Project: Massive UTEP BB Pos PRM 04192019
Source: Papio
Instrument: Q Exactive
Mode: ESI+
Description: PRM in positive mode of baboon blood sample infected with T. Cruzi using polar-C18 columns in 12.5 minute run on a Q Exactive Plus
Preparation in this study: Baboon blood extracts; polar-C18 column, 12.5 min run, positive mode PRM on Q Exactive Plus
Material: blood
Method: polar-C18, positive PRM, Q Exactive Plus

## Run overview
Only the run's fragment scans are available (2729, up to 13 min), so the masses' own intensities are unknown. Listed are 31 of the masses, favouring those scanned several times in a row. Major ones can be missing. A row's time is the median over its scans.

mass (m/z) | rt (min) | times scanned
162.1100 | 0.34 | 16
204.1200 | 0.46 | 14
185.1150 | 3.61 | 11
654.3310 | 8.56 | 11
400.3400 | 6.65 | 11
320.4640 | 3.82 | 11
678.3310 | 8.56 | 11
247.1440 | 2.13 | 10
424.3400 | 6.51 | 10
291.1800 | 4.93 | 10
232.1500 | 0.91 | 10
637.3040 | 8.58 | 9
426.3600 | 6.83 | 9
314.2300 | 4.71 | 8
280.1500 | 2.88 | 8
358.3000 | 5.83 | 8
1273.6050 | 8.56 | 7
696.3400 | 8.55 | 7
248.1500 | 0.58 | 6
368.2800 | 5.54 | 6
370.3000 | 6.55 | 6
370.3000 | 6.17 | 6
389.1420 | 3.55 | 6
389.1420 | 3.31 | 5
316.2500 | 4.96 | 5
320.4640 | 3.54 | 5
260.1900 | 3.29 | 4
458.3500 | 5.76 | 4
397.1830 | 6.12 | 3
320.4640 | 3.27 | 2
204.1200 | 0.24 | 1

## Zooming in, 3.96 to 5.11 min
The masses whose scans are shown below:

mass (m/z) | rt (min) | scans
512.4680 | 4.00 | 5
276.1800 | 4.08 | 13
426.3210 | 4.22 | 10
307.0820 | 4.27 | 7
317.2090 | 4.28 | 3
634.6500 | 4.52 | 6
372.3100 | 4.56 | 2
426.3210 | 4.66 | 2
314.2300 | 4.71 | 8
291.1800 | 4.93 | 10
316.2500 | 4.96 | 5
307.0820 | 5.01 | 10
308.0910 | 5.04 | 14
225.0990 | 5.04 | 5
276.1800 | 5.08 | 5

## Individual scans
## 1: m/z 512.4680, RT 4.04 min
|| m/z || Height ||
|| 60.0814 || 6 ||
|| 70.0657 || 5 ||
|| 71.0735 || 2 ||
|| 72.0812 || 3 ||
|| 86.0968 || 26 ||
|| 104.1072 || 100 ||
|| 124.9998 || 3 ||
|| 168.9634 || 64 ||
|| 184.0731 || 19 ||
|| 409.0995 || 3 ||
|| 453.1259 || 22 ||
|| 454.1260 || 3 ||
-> Fragments with one fitting formula: 104.1072 C5H14NO+, 86.0968 C5H12N+, 70.0657 C4H8N+, 60.0814 C3H10N+. Often a marker: 104.1072 (choline); isomers are possible.

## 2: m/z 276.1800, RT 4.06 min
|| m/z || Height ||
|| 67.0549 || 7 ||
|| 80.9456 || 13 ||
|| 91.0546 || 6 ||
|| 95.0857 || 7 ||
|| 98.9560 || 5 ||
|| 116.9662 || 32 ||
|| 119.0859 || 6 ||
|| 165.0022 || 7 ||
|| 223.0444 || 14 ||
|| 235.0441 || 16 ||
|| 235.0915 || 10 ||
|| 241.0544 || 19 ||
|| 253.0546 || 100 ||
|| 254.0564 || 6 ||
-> Fragments with one fitting formula: 119.0859 C9H11+, 95.0857 C7H11+, 91.0546 C7H7+, 67.0549 C5H7+.

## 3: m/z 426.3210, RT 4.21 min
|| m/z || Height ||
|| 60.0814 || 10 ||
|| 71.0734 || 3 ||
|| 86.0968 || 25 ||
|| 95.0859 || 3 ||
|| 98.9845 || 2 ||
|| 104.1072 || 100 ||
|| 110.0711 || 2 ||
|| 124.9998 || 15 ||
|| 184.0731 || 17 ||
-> Fragments with one fitting formula: 104.1072 C5H14NO+, 86.0968 C5H12N+, 60.0814 C3H10N+. Often a marker: 104.1072 (choline); isomers are possible.

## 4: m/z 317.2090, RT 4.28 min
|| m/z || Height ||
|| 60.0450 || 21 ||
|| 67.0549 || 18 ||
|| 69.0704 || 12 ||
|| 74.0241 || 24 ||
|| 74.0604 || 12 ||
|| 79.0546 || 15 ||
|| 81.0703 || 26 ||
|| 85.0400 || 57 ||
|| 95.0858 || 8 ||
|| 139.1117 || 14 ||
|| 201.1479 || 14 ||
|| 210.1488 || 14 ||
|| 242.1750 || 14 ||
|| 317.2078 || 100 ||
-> Fragments with one fitting formula: 85.0400 C3H5N2O+, 81.0703 C6H9+, 74.0241 C2H4NO2+, 67.0549 C5H7+, 60.0450 C2H6NO+.

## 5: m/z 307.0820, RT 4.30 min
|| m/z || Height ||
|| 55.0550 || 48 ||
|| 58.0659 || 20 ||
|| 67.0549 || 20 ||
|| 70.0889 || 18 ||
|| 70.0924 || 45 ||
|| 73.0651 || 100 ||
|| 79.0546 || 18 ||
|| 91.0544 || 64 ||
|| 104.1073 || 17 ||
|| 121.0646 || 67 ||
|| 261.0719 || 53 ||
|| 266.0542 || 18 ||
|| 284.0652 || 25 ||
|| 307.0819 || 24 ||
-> Ion formula probably C16H11N4O3+. This scan alone may not settle the call.

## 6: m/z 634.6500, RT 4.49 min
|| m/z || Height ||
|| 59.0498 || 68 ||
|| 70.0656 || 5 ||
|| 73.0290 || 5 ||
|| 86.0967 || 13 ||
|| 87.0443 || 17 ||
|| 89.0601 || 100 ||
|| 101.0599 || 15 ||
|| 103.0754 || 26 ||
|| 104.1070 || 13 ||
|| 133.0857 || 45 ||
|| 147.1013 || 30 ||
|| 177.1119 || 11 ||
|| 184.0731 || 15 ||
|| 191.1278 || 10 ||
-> Fragments with one fitting formula: 104.1070 C5H14NO+, 89.0601 C4H9O2+, 87.0443 C4H7O2+, 86.0967 C5H12N+, 59.0498 C3H7O+. Often a marker: 89.0601 (polyethylene glycol unit); isomers are possible.

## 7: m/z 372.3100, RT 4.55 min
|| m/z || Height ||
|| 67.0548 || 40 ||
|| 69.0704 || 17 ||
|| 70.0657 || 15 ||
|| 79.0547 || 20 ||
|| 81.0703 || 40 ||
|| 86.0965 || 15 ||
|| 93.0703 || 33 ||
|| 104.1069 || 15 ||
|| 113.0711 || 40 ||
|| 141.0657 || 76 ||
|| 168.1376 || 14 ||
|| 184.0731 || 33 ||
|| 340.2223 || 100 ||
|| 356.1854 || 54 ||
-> Fragments with one fitting formula: 113.0711 C5H9N2O+, 93.0703 C7H9+, 81.0703 C6H9+, 79.0547 C6H7+, 67.0548 C5H7+.

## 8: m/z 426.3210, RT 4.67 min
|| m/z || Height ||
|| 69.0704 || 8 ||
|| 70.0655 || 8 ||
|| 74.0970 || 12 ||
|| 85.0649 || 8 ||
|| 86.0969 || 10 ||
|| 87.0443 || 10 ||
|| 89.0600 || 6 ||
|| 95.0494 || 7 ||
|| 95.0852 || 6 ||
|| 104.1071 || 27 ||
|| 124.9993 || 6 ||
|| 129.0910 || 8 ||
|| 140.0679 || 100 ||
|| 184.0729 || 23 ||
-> Ion formula probably C24H44NO5+. This scan alone may not settle the call. Some main peaks are unassigned, so the spectrum may be mixed.

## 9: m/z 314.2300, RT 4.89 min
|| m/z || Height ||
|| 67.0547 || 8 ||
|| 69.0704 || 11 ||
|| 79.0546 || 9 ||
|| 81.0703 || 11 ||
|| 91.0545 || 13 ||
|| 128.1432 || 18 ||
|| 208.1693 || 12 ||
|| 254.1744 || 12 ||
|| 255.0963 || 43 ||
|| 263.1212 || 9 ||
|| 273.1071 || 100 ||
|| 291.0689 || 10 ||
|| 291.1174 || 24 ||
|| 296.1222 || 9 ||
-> Ion formula probably C17H32NO4+. This scan alone may not settle the call. Some main peaks are unassigned, so the spectrum may be mixed.

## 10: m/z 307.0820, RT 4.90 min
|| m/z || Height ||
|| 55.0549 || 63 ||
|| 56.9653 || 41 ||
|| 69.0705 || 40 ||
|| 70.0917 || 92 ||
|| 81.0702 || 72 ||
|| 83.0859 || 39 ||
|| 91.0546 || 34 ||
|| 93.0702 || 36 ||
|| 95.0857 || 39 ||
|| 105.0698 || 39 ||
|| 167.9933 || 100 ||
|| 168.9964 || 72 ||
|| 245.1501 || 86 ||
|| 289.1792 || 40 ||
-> Ion formula probably C16H11N4O3+. This spectrum alone may not be enough to confirm it.

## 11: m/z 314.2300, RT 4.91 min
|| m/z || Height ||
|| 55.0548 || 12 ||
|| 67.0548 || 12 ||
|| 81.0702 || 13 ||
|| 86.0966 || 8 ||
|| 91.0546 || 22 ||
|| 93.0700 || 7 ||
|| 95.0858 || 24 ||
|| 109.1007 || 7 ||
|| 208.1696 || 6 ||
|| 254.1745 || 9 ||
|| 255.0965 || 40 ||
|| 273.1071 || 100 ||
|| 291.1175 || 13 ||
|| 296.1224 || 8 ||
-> Ion formula probably C17H32NO4+. This scan alone may not settle the call.

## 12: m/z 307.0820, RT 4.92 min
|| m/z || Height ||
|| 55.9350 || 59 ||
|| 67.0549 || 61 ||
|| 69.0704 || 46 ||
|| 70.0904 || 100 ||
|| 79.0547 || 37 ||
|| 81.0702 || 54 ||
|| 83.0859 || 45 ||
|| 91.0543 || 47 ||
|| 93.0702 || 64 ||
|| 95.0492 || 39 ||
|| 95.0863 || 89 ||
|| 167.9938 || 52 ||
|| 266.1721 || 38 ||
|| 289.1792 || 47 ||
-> Ion formula probably C16H11N4O3+. This spectrum alone may not be enough to confirm it.

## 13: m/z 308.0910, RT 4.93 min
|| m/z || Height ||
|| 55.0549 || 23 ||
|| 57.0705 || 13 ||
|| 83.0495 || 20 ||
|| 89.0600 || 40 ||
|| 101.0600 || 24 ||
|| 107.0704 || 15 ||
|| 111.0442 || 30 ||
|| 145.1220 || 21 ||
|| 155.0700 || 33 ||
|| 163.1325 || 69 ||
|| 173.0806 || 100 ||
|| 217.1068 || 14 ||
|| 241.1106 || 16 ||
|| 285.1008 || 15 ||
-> Fragments with one fitting formula: 107.0704 C4H11O3+, 89.0600 C4H9O2+, 57.0705 C4H9+, 55.0549 C4H7+. Often a marker: 89.0600 (polyethylene glycol unit); isomers are possible. Ranked ion formulas (unconfirmed): C10H18N3O6S+ 0.14.

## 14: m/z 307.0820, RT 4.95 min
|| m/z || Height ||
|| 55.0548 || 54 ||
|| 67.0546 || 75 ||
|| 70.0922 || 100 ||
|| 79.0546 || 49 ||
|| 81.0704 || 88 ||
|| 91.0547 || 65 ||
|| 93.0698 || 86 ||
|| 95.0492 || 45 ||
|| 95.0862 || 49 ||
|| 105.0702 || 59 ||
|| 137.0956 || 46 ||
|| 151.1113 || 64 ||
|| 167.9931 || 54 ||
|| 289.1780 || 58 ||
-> Ion formula probably C16H11N4O3+. This spectrum alone may not be enough to confirm it.

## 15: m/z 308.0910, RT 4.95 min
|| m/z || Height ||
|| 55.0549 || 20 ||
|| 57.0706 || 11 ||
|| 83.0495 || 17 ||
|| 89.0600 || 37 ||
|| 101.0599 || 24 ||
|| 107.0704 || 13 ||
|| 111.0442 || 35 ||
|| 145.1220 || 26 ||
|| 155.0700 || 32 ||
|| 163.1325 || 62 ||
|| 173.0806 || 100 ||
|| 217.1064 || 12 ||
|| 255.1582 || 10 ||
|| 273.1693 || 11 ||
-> Fragments with one fitting formula: 107.0704 C4H11O3+, 89.0600 C4H9O2+, 57.0706 C4H9+, 55.0549 C4H7+. Often a marker: 89.0600 (polyethylene glycol unit); isomers are possible. Ranked ion formulas (unconfirmed): C10H18N3O6S+ 0.21.

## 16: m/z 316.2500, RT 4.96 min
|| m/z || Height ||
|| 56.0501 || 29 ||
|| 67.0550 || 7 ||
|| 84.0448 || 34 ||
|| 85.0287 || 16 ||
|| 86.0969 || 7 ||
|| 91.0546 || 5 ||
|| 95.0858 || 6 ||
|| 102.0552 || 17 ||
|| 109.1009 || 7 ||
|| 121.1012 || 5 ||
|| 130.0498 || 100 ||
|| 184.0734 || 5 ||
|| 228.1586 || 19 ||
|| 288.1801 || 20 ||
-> Ion formula probably C17H34NO4+. This scan alone may not settle the call.

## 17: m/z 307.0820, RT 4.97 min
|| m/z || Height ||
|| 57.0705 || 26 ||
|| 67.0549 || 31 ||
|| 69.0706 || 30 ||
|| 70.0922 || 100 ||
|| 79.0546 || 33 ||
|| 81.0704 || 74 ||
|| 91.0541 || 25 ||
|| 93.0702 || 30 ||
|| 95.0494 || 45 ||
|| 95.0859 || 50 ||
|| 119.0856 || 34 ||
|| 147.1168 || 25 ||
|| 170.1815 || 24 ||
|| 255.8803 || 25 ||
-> Ion formula probably C16H11N4O3+. This spectrum alone may not be enough to confirm it.

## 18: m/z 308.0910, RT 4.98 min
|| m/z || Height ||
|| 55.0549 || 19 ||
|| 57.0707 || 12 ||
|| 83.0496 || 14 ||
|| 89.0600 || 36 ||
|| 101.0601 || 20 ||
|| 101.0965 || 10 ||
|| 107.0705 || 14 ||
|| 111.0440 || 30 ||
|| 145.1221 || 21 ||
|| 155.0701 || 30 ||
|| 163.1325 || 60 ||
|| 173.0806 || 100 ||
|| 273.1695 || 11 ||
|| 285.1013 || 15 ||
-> Fragments with one fitting formula: 107.0705 C4H11O3+, 89.0600 C4H9O2+, 57.0707 C4H9+, 55.0549 C4H7+. Often a marker: 89.0600 (polyethylene glycol unit); isomers are possible. Ranked ion formulas (unconfirmed): C10H18N3O6S+ 0.14.

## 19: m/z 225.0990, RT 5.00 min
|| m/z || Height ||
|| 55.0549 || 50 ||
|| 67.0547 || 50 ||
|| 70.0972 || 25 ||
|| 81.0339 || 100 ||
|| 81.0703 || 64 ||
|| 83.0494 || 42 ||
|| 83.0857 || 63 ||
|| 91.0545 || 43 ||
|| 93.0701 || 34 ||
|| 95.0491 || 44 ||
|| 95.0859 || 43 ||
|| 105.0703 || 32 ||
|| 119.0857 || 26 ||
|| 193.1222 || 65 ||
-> Fragments with one fitting formula: 95.0859 C7H11+, 83.0857 C6H11+, 81.0703 C6H9+, 67.0547 C5H7+, 55.0549 C4H7+.

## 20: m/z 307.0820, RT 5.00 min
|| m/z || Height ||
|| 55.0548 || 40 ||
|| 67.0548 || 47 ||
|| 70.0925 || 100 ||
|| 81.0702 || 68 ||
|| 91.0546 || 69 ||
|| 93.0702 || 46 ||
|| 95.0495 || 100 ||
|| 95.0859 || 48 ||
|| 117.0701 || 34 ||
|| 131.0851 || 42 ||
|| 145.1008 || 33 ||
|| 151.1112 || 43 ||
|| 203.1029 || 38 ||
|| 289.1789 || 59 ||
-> Ion formula probably C16H11N4O3+. This spectrum alone may not be enough to confirm it.

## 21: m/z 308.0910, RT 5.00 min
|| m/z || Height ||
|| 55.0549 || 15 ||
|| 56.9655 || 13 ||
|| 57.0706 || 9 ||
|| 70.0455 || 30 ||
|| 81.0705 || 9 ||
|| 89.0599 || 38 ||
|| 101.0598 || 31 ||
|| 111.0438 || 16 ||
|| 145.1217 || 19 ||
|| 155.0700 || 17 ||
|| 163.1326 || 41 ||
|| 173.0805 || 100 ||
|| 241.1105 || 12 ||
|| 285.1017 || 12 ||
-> Fragments with one fitting formula: 89.0599 C4H9O2+, 81.0705 C6H9+, 57.0706 C4H9+, 55.0549 C4H7+. Often a marker: 89.0599 (polyethylene glycol unit); isomers are possible. Ranked ion formulas (unconfirmed): C10H18N3O6S+ 0.14.

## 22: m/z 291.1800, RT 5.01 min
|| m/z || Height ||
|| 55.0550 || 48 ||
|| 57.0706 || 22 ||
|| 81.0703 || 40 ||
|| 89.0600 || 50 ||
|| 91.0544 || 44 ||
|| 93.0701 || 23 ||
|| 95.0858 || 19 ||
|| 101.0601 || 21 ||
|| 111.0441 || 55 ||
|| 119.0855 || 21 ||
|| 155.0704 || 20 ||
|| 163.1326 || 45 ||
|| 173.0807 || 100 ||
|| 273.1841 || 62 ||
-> Peaks explained: 173.0807 C8H13O4+, 163.1326 C8H19O3+, 111.0441 C6H7O2+, 91.0544 C7H7+, 89.0600 C4H9O2+, 55.0550 C4H7+. Tentatively 6-[2-(2-butoxyethoxy)ethoxy]-6-oxohexanoic acid, CCCCOCCOCCOC(=O)CCCCC(=O)O or a related isomer (C14H26O6, [M+H]+).
Structure candidates for C14H26O6 [M+H]+, most likely first:
- 0.43 6-[2-(2-butoxyethoxy)ethoxy]-6-oxohexanoic acid, CCCCOCCOCCOC(=O)CCCCC(=O)O
- 0.57 none of these

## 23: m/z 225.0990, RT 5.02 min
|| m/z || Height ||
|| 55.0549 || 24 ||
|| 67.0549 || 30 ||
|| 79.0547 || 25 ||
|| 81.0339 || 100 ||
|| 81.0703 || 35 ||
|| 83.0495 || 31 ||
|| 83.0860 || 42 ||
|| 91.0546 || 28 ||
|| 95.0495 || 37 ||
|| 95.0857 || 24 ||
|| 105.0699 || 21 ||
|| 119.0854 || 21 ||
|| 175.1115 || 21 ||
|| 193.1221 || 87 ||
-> Fragments with one fitting formula: 91.0546 C7H7+, 83.0860 C6H11+, 81.0703 C6H9+, 79.0547 C6H7+, 67.0549 C5H7+. Often a marker: 91.0546 (benzyl or tropylium); isomers are possible.

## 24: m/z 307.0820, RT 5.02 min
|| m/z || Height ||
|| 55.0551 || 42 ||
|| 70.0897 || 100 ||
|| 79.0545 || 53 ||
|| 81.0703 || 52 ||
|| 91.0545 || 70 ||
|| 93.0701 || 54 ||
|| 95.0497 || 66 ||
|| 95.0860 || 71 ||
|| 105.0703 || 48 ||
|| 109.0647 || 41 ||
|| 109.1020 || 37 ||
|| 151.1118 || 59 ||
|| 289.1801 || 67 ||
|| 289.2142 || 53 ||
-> Ion formula probably C16H11N4O3+. This spectrum alone may not be enough to confirm it.

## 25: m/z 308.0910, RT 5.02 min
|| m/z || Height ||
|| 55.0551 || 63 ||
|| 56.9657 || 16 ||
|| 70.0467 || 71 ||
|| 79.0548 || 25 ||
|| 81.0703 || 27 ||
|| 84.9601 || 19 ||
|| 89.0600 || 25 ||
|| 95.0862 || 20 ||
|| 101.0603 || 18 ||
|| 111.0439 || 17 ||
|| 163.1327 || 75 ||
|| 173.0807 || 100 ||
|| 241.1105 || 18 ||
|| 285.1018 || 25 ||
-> Fragments with one fitting formula: 95.0862 C7H11+, 89.0600 C4H9O2+, 81.0703 C6H9+, 79.0548 C6H7+, 55.0551 C4H7+. Often a marker: 89.0600 (polyethylene glycol unit); isomers are possible.

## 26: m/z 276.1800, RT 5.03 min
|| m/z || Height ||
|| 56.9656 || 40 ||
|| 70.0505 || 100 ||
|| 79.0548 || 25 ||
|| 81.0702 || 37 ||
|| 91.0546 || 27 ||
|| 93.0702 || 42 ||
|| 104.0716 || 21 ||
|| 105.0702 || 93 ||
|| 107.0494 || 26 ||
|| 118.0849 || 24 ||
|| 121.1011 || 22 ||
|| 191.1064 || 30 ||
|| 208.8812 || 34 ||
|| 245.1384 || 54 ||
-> Precursor loses CH5N to 245.1384. Composition C13H26NO5+; not identified further. This scan alone may not settle the call.

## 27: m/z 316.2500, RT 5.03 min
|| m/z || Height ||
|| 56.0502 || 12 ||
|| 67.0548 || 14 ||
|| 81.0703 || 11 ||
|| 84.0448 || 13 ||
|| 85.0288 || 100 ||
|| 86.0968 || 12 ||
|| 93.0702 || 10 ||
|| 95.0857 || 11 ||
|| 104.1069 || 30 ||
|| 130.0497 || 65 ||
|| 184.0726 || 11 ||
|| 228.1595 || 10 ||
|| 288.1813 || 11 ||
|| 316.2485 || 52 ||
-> Fragment formulas: 130.0497 C5H8NO3+, 104.1069 C5H14NO+, 86.0968 C5H12N+, 85.0288 C4H5O2+, 84.0448 C4H6NO+, 67.0548 C5H7+. Ion formula probably C17H34NO4+.

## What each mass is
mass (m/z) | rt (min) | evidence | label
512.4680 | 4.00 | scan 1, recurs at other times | unknown (perhaps background, or a peak's tail)
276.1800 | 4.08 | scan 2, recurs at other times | unknown (perhaps background, or a peak's tail)
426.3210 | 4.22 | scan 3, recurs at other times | unknown (perhaps background, or a peak's tail)
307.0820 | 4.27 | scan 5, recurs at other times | tentatively C16H11N4O3+ (perhaps background, or a peak's tail)
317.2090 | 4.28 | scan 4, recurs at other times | unknown (perhaps background, or a peak's tail)
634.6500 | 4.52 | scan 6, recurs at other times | unknown (perhaps background, or a peak's tail)
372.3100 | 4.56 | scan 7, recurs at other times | unknown (perhaps background, or a peak's tail)
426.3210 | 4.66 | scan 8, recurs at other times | tentatively C24H44NO5+ (the spectrum may be mixed) (perhaps background, or a peak's tail)
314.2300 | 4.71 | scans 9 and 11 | tentatively C17H32NO4+ (the spectrum may be mixed)
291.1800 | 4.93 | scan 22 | tentatively 6-[2-(2-butoxyethoxy)ethoxy]-6-oxohexanoic acid or an isomer, C14H26O6 [M+H]+, usually a lab contaminant
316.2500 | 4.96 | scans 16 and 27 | tentatively C17H34NO4+
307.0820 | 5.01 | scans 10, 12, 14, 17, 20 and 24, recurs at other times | tentatively C16H11N4O3+ (perhaps background, or a peak's tail)
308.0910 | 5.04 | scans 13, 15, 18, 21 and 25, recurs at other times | unknown (perhaps background, or a peak's tail)
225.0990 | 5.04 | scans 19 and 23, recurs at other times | unknown (perhaps background, or a peak's tail)
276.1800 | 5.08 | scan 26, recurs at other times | probably C13H26NO5+ (perhaps background, or a peak's tail)